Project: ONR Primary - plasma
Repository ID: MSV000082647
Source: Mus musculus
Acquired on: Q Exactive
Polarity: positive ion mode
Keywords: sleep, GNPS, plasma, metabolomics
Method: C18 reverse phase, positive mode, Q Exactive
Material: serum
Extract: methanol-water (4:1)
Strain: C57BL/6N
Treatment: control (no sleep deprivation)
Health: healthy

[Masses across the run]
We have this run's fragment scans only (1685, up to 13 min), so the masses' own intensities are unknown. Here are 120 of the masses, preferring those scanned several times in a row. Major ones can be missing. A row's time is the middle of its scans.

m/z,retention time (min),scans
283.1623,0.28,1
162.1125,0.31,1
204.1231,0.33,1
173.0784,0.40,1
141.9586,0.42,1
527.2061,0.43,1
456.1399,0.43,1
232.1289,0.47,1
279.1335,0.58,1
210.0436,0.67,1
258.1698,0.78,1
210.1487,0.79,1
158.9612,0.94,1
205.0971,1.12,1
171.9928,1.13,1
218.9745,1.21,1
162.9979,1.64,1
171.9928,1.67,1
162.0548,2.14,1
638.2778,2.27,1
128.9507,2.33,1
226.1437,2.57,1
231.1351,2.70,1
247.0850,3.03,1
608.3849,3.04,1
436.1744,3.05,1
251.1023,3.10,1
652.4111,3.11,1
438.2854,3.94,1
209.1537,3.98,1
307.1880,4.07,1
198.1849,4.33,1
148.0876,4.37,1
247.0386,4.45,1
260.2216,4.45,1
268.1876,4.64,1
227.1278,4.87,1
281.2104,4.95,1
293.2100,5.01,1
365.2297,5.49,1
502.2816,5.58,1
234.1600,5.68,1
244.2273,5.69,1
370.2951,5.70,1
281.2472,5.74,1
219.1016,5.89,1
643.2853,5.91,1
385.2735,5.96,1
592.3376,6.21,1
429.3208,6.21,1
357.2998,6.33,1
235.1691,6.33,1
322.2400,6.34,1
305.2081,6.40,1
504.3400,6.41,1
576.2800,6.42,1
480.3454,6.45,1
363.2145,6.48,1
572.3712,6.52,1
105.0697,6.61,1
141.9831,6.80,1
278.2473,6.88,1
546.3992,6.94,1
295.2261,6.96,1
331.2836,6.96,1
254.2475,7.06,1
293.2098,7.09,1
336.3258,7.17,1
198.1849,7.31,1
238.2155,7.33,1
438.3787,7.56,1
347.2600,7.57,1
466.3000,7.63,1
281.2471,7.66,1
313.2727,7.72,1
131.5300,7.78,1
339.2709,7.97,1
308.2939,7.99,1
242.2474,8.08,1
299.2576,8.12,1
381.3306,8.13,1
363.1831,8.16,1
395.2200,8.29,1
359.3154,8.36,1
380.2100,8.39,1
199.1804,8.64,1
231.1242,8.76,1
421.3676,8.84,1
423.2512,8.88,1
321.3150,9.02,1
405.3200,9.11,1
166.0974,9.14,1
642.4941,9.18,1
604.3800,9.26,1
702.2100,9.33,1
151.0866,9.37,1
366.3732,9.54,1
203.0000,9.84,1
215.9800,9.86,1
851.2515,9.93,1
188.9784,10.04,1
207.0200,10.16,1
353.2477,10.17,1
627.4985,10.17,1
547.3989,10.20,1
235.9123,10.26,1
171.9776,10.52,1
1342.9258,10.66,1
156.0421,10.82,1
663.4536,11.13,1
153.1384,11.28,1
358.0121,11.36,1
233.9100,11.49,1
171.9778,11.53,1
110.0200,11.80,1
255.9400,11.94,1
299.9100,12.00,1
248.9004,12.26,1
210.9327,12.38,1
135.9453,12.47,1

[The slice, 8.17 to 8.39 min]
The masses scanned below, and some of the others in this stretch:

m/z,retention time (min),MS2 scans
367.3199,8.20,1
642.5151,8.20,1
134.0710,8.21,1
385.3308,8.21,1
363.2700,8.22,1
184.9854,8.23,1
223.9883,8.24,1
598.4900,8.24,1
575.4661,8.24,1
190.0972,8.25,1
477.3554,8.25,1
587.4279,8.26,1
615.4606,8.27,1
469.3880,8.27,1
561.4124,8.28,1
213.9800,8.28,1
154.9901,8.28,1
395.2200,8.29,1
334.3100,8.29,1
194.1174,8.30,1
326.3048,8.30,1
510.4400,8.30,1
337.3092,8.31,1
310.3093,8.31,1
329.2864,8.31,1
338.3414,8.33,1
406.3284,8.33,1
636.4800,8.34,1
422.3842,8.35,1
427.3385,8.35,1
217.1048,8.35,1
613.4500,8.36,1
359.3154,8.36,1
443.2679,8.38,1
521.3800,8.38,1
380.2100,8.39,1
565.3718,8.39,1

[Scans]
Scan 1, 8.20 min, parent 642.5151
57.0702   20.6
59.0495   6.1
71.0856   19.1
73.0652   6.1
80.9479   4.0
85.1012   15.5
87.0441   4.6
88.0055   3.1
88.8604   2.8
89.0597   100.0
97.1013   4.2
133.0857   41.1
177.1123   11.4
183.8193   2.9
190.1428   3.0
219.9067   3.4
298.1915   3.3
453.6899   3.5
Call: Tentatively CCCCCCCCCCCCCCCOCCOCCOCCOCCOCCOCCOCCOCCOCCO or a related isomer (C33H68O10, [M+NH4]+).
Peak formulas, by exact mass: 57.0702: C4H9+; 59.0495: C3H7O+; 71.0856: C5H11+; 73.0652: C4H9O+; 85.1012: C6H13+; 87.0441: C4H7O2+; 89.0597: C4H9O2+; 97.1013: C7H13+; 133.0857: C6H13O3+; 177.1123: C8H17O4+

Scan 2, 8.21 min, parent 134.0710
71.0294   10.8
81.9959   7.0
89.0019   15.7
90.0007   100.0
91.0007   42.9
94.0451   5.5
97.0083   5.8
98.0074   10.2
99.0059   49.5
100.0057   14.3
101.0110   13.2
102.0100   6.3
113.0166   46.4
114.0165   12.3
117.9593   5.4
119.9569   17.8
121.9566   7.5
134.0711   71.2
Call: Ion formula probably C7H8N3+. The call may need more than this one scan. Some main peaks are unassigned, so the spectrum may be mixed.

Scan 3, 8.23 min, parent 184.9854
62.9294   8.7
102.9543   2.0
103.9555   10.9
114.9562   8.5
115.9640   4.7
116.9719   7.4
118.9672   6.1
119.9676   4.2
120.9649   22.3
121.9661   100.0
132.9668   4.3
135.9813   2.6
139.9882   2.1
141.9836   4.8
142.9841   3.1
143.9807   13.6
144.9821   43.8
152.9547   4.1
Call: Likely inorganic or metal-containing ion.

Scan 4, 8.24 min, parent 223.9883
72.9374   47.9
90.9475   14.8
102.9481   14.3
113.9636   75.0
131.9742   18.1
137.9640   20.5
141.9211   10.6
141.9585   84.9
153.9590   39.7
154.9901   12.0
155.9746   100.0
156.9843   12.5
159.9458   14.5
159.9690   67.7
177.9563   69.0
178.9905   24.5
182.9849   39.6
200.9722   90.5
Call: Likely inorganic or metal-containing ion.

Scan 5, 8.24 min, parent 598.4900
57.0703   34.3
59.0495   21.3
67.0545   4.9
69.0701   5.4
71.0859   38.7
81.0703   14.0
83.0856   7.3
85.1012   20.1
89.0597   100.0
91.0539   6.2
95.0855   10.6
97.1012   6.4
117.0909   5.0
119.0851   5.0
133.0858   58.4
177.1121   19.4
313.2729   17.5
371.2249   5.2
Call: Tentatively CCCCCCCCCCCCCCCOCCOCCOCCOCCOCCOCCOCCOCCO or a related isomer (C31H64O9, [M+NH4]+).
Peak formulas, by exact mass: 57.0703: C4H9+; 59.0495: C3H7O+; 67.0545: C5H7+; 69.0701: C5H9+; 71.0859: C5H11+; 81.0703: C6H9+; 83.0856: C6H11+; 85.1012: C6H13+; 91.0539: C7H7+; 95.0855: C7H11+; 97.1012: C7H13+; 117.0909: C6H13O2+; 119.0851: C9H11+; 313.2729: C19H37O3+

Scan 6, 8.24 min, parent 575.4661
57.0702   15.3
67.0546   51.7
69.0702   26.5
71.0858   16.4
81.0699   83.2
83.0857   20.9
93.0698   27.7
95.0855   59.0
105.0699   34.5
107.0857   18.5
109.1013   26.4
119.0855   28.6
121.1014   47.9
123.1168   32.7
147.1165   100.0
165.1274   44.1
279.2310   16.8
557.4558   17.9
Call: Ion formula probably C36H63O5+.
Peak formulas, by exact mass: 57.0702: C4H9+; 67.0546: C5H7+; 69.0702: C5H9+; 71.0858: C5H11+; 81.0699: C6H9+; 83.0857: C6H11+; 93.0698: C7H9+; 95.0855: C7H11+; 105.0699: C8H9+; 107.0857: C8H11+; 109.1013: C8H13+; 119.0855: C9H11+; 121.1014: C9H13+; 123.1168: C9H15+; 147.1165: C11H15+; 165.1274: C11H17O+; 279.2310: C18H31O2+; 557.4558: C36H61O4+ (H2O lost)

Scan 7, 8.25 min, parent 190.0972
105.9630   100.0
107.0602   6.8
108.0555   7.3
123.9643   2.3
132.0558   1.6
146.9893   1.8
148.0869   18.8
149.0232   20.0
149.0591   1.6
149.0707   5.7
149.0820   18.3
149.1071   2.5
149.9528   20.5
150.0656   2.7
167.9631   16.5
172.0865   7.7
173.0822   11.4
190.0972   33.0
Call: Ion formula probably C10H12N3O+. May be an in-source fragment. Some main peaks are unassigned, so the spectrum may be mixed.

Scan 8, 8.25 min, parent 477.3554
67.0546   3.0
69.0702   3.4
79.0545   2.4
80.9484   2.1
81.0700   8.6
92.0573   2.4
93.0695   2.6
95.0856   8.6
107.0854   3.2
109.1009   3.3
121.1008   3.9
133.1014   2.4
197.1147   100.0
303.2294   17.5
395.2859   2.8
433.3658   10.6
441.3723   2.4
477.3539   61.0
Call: Ion formula probably C27H50NaO5+.
Peak formulas, by exact mass: 81.0700: C6H9+; 95.0856: C7H11+; 197.1147: C9H18NaO3+; 303.2294: C18H32NaO2+ (C9H18O3 lost); 433.3658: C26H50NaO3+ (CO2 lost); 477.3539: C27H50NaO5+ (precursor)

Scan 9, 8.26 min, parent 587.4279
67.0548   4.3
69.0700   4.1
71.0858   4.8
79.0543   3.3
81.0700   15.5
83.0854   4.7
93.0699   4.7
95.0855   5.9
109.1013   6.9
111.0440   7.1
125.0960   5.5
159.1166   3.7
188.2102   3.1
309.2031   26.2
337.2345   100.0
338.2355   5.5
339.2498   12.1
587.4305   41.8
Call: Ion formula probably C34H60NaO6+.
Peak formulas, by exact mass: 67.0548: C5H7+; 69.0700: C5H9+; 71.0858: C5H11+; 81.0700: C6H9+; 83.0854: C6H11+; 93.0699: C7H9+; 95.0855: C7H11+; 109.1013: C8H13+; 111.0440: C6H7O2+; 125.0960: C8H13O+; 309.2031: C16H30NaO4+; 337.2345: C18H34NaO4+; 339.2498: C18H36NaO4+; 587.4305: C34H60NaO6+ (precursor)

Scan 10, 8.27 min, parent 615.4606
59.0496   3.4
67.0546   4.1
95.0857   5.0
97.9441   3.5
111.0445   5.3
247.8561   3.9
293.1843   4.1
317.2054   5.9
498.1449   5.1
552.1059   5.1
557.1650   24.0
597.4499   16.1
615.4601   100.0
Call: Ion formula probably C38H63O6+. A better scan would help confirm this.

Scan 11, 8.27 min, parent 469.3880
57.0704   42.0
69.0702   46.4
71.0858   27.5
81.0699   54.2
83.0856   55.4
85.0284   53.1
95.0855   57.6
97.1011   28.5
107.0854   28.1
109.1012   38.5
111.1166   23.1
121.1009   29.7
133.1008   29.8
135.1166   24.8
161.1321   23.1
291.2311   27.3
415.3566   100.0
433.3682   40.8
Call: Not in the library, but it fragments like MG 24:1 offset by +27.9949 = +CO. (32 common, 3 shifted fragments) So [M+H]+ of C28H52O5. The scaffold is a hypothesis.
Peak formulas, by exact mass: 57.0704: C4H9+; 69.0702: C5H9+; 71.0858: C5H11+; 81.0699: C6H9+; 83.0856: C6H11+; 85.0284: C4H5O2+; 95.0855: C7H11+; 97.1011: C7H13+; 107.0854: C8H11+; 109.1012: C8H13+; 111.1166: C8H15+; 121.1009: C9H13+; 133.1008: C10H13+; 135.1166: C10H15+; 161.1321: C12H17+

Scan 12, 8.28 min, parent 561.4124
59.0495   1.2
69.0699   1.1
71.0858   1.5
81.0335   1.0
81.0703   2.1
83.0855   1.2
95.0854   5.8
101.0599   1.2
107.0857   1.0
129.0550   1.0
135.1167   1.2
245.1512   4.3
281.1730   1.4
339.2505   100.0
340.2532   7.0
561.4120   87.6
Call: Likely formula C32H58O6 ([M+Na]+, ion C32H58NaO6+).
Peak formulas, by exact mass: 95.0854: C7H11+; 245.1512: C14H22NaO2+; 339.2505: C18H36NaO4+; 561.4120: C32H58NaO6+ (precursor)

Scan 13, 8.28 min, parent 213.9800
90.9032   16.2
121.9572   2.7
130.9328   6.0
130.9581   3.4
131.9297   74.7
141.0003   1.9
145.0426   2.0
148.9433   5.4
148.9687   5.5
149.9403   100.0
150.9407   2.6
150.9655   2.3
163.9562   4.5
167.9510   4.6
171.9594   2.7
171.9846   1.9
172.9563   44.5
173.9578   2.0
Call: Likely inorganic or metal-containing ion.

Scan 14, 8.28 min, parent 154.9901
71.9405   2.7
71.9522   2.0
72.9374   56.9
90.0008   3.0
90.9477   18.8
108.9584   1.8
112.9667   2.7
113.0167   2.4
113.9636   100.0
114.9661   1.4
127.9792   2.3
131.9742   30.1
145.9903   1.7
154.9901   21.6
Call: Likely inorganic or metal-containing ion.

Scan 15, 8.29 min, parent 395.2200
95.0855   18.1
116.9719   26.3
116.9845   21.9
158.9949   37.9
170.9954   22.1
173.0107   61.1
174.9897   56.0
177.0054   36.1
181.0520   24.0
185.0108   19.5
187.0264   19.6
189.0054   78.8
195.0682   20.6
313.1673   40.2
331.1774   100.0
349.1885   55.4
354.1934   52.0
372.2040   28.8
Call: Low-mass fragments fit 95.0855 C7H11+.

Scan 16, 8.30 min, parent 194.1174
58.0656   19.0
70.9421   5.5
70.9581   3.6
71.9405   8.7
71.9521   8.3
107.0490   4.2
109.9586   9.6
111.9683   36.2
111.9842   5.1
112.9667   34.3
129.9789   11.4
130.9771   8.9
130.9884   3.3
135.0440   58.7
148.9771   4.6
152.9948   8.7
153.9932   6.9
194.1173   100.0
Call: Tentatively (4-carboxyphenyl)methyl-trimethylazanium, C[N+](C)(C)Cc1ccc(C(=O)O)cc1 (C11H16NO2, [M]+).

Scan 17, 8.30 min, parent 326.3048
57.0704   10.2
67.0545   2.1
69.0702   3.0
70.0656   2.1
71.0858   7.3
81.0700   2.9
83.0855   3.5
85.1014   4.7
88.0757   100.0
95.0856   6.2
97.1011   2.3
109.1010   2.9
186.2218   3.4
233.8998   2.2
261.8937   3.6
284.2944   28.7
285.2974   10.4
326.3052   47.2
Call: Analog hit: Palmitoylethanolamide | CCCCCCCCCCCCCCCC(=O)NCCO | [M+H]+ | delta +26.0157 | +C2H2. (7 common, 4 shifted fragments) Likely C20H39NO2, observed as [M+H]+. The link is tentative.
Peak formulas, by exact mass: 57.0704: C4H9+; 67.0545: C5H7+; 69.0702: C5H9+; 70.0656: C4H8N+; 71.0858: C5H11+; 81.0700: C6H9+; 83.0855: C6H11+; 85.1014: C6H13+; 88.0757: C4H10NO+; 95.0856: C7H11+; 97.1011: C7H13+; 109.1010: C8H13+; 326.3052: C20H40NO2+ (precursor)

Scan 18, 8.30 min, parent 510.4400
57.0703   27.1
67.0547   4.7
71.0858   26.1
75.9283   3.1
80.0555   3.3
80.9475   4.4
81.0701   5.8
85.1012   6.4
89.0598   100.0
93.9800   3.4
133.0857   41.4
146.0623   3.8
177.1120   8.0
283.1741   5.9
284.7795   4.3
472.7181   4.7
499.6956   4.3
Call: Low-mass fragments fit 133.0857 C6H13O3+, 89.0598 C4H9O2+, 85.1012 C6H13+, 81.0701 C6H9+, 71.0858 C5H11+, 57.0703 C4H9+.

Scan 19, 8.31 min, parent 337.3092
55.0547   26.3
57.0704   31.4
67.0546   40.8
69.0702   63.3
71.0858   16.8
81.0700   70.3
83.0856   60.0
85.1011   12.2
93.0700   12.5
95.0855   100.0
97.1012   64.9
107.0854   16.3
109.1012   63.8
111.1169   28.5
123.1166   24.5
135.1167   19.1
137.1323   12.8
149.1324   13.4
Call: Composition C22H41O2+; not identified further. Class: Fatty Acyls.
Peak formulas, by exact mass: 55.0547: C4H7+; 57.0704: C4H9+; 67.0546: C5H7+; 69.0702: C5H9+; 71.0858: C5H11+; 81.0700: C6H9+; 83.0856: C6H11+; 85.1011: C6H13+; 93.0700: C7H9+; 95.0855: C7H11+; 97.1012: C7H13+; 107.0854: C8H11+; 109.1012: C8H13+; 111.1169: C8H15+; 123.1166: C9H15+; 135.1167: C10H15+; 137.1323: C10H17+; 149.1324: C11H17+ (C11H24O2 lost)

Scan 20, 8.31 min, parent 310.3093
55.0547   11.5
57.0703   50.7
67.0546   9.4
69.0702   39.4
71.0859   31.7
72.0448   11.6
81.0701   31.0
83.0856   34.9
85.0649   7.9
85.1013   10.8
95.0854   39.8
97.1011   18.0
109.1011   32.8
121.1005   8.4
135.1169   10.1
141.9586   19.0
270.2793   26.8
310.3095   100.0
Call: Likely formula C20H39NO ([M+H]+, ion C20H40NO+).
Peak formulas, by exact mass: 55.0547: C4H7+; 57.0703: C4H9+; 67.0546: C5H7+; 69.0702: C5H9+; 71.0859: C5H11+; 72.0448: C3H6NO+; 81.0701: C6H9+; 83.0856: C6H11+; 85.0649: C5H9O+; 85.1013: C6H13+; 95.0854: C7H11+; 97.1011: C7H13+; 109.1011: C8H13+; 121.1005: C9H13+; 135.1169: C10H15+; 270.2793: C17H36NO+ (C3H4 lost); 310.3095: C20H40NO+ (precursor)

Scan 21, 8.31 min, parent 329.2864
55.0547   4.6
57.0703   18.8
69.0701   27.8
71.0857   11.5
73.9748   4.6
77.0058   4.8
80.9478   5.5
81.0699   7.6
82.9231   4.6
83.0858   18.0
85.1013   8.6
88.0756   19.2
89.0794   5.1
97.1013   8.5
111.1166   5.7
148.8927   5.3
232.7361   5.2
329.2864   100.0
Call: Low-mass fragments fit 111.1166 C8H15+, 97.1013 C7H13+, 88.0756 C4H10NO+, 85.1013 C6H13+, 83.0858 C6H11+, 81.0699 C6H9+, 71.0857 C5H11+, 69.0701 C5H9+, 57.0703 C4H9+, 55.0547 C4H7+.

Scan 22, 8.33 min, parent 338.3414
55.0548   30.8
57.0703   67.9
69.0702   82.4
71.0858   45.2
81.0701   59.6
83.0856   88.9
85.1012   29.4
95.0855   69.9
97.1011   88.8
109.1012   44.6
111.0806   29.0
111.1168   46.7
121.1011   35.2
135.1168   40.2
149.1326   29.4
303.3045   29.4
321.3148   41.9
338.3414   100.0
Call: Likely formula C22H43NO ([M+H]+, ion C22H44NO+).
Peak formulas, by exact mass: 55.0548: C4H7+; 57.0703: C4H9+; 69.0702: C5H9+; 71.0858: C5H11+; 81.0701: C6H9+; 83.0856: C6H11+; 85.1012: C6H13+; 95.0855: C7H11+; 97.1011: C7H13+; 109.1012: C8H13+; 111.0806: C7H11O+; 111.1168: C8H15+; 121.1011: C9H13+; 135.1168: C10H15+; 149.1326: C11H17+; 303.3045: C22H39+ (H2O + NH3 lost); 321.3148: C22H41O+ (NH3 lost); 338.3414: C22H44NO+ (precursor)

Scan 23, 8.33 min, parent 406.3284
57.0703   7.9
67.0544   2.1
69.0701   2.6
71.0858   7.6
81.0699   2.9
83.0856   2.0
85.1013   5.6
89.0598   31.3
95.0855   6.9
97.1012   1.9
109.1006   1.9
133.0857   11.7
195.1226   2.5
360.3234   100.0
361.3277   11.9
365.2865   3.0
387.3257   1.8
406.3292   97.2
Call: Ion formula probably C23H45NNaO3+. This ion alone may not settle the call.
Peak formulas, by exact mass: 57.0703: C4H9+; 71.0858: C5H11+; 85.1013: C6H13+; 95.0855: C7H11+; 360.3234: C22H43NNaO+ (CH2O2 lost); 406.3292: C23H45NNaO3+ (precursor)

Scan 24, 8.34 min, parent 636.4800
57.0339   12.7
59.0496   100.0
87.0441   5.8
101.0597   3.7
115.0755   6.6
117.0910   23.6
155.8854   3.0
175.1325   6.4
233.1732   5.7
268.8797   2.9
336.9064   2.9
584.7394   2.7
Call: Low-mass fragments fit 117.0910 C6H13O2+, 115.0755 C6H11O2+, 87.0441 C4H7O2+, 59.0496 C3H7O+, 57.0339 C3H5O+. Tentative formulas, best first: C35H67NNaO7+ 0.19; C37H66NO7+ 0.15.

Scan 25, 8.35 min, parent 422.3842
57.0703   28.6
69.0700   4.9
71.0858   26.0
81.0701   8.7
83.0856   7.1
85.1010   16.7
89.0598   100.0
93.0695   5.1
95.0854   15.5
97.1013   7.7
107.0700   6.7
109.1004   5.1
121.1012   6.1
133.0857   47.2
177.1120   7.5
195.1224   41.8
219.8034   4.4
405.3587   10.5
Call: Tentatively 2-[2-[2-(2-pentadecoxyethoxy)ethoxy]ethoxy]ethanol, CCCCCCCCCCCCCCCOCCOCCOCCOCCO or a related isomer (C23H48O5, [M+NH4]+). Class: Organooxygen compounds.
Peak formulas, by exact mass: 57.0703: C4H9+; 69.0700: C5H9+; 71.0858: C5H11+; 81.0701: C6H9+; 83.0856: C6H11+; 85.1010: C6H13+; 93.0695: C7H9+; 95.0854: C7H11+; 97.1013: C7H13+; 107.0700: C4H11O3+; 109.1004: C8H13+; 121.1012: C9H13+; 195.1224: C8H19O5+; 405.3587: C23H49O5+ (NH3 lost)

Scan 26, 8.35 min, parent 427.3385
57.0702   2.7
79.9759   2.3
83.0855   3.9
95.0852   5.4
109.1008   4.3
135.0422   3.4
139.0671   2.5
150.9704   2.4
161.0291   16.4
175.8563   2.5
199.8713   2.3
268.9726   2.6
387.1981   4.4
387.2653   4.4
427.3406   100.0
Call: Appears at about the same time as scan 25, and the two masses fit one molecule, C23H48O5, as [M+NH4]+ there and [M+Na]+ here. So this ion is probably C23H48NaO5+.

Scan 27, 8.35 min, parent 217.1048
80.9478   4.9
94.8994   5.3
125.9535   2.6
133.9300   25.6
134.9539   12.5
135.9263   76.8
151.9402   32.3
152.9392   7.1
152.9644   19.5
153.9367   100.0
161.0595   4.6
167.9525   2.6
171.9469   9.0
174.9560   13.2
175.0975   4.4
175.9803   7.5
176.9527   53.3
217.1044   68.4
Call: Likely inorganic or metal-containing ion.

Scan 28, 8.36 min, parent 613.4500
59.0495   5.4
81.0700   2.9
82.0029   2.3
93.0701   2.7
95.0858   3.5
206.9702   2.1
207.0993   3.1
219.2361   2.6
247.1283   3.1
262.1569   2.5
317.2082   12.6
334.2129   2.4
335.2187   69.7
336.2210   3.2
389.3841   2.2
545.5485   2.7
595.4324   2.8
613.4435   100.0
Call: Low-mass fragments fit 95.0858 C7H11+, 59.0495 C3H7O+.

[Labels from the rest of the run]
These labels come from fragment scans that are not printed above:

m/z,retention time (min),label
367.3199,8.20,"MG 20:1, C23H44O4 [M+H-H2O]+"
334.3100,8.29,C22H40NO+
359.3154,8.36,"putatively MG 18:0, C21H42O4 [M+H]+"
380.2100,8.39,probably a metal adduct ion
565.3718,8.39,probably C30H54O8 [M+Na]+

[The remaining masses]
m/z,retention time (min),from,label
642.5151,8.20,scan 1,"tentatively CCCCCCCCCCCCCCCOCCOCCOCCOCCOCCOCCOCCOCCOCCO or an isomer, C33H68O10 [M+NH4]+, usually a lab contaminant"
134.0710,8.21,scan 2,tentatively C7H8N3+ (the spectrum may be mixed)
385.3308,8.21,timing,probably [M+H]+ of the molecule that gives 367.3199 (MG 20:1)
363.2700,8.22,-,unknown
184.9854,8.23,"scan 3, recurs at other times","probably an inorganic or metal-containing ion (perhaps background, or a peak's tail)"
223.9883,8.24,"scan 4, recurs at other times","probably an inorganic or metal-containing ion (perhaps background, or a peak's tail)"
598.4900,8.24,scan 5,"tentatively CCCCCCCCCCCCCCCOCCOCCOCCOCCOCCOCCOCCOCCO or an isomer, C31H64O9 [M+NH4]+, usually a lab contaminant"
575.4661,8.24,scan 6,tentatively C36H63O5+
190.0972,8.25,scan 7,tentatively C10H12N3O+ (the spectrum may be mixed)
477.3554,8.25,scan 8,tentatively C27H50NaO5+
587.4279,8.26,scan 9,tentatively C34H60NaO6+
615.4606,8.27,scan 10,tentatively C38H63O6+
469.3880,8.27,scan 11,probably C28H52O5 [M+H]+
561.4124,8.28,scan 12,probably C32H58O6 [M+Na]+
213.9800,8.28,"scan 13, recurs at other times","probably an inorganic or metal-containing ion (perhaps background, or a peak's tail)"
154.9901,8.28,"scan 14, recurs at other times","probably an inorganic or metal-containing ion (perhaps background, or a peak's tail)"
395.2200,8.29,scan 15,unknown
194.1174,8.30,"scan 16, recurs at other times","tentatively (4-carboxyphenyl)methyl-trimethylazanium, C11H16NO2 [M]+, usually a lab contaminant (perhaps background, or a peak's tail)"
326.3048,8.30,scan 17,probably C20H39NO2 [M+H]+
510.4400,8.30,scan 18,unknown
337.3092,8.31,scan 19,C22H41O2+
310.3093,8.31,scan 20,probably C20H39NO [M+H]+
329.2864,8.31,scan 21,unknown
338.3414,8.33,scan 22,probably C22H43NO [M+H]+
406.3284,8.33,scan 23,tentatively C23H45NNaO3+
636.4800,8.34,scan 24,unknown
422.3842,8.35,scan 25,"tentatively 2-[2-[2-(2-pentadecoxyethoxy)ethoxy]ethoxy]ethanol or an isomer, C23H48O5 [M+NH4]+, usually a lab contaminant"
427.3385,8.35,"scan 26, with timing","probably [M+Na]+ of the molecule that gives 422.3842 (C23H48O5), usually a lab contaminant"
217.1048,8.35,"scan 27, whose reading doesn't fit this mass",unknown
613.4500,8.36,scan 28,unknown
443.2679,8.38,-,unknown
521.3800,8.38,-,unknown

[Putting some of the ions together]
- At 8.20 min, 2 masses probably come from one molecule, MG 20:1 (C23H44O4): 367.3199 [M+H-H2O]+ and 385.3308 [M+H]+.
- At 8.35 min, 2 masses probably come from one molecule, tentatively 2-[2-[2-(2-pentadecoxyethoxy)ethoxy]ethoxy]ethanol or an isomer (C23H48O5), usually a lab contaminant: 422.3842 [M+NH4]+ and 427.3385 [M+Na]+.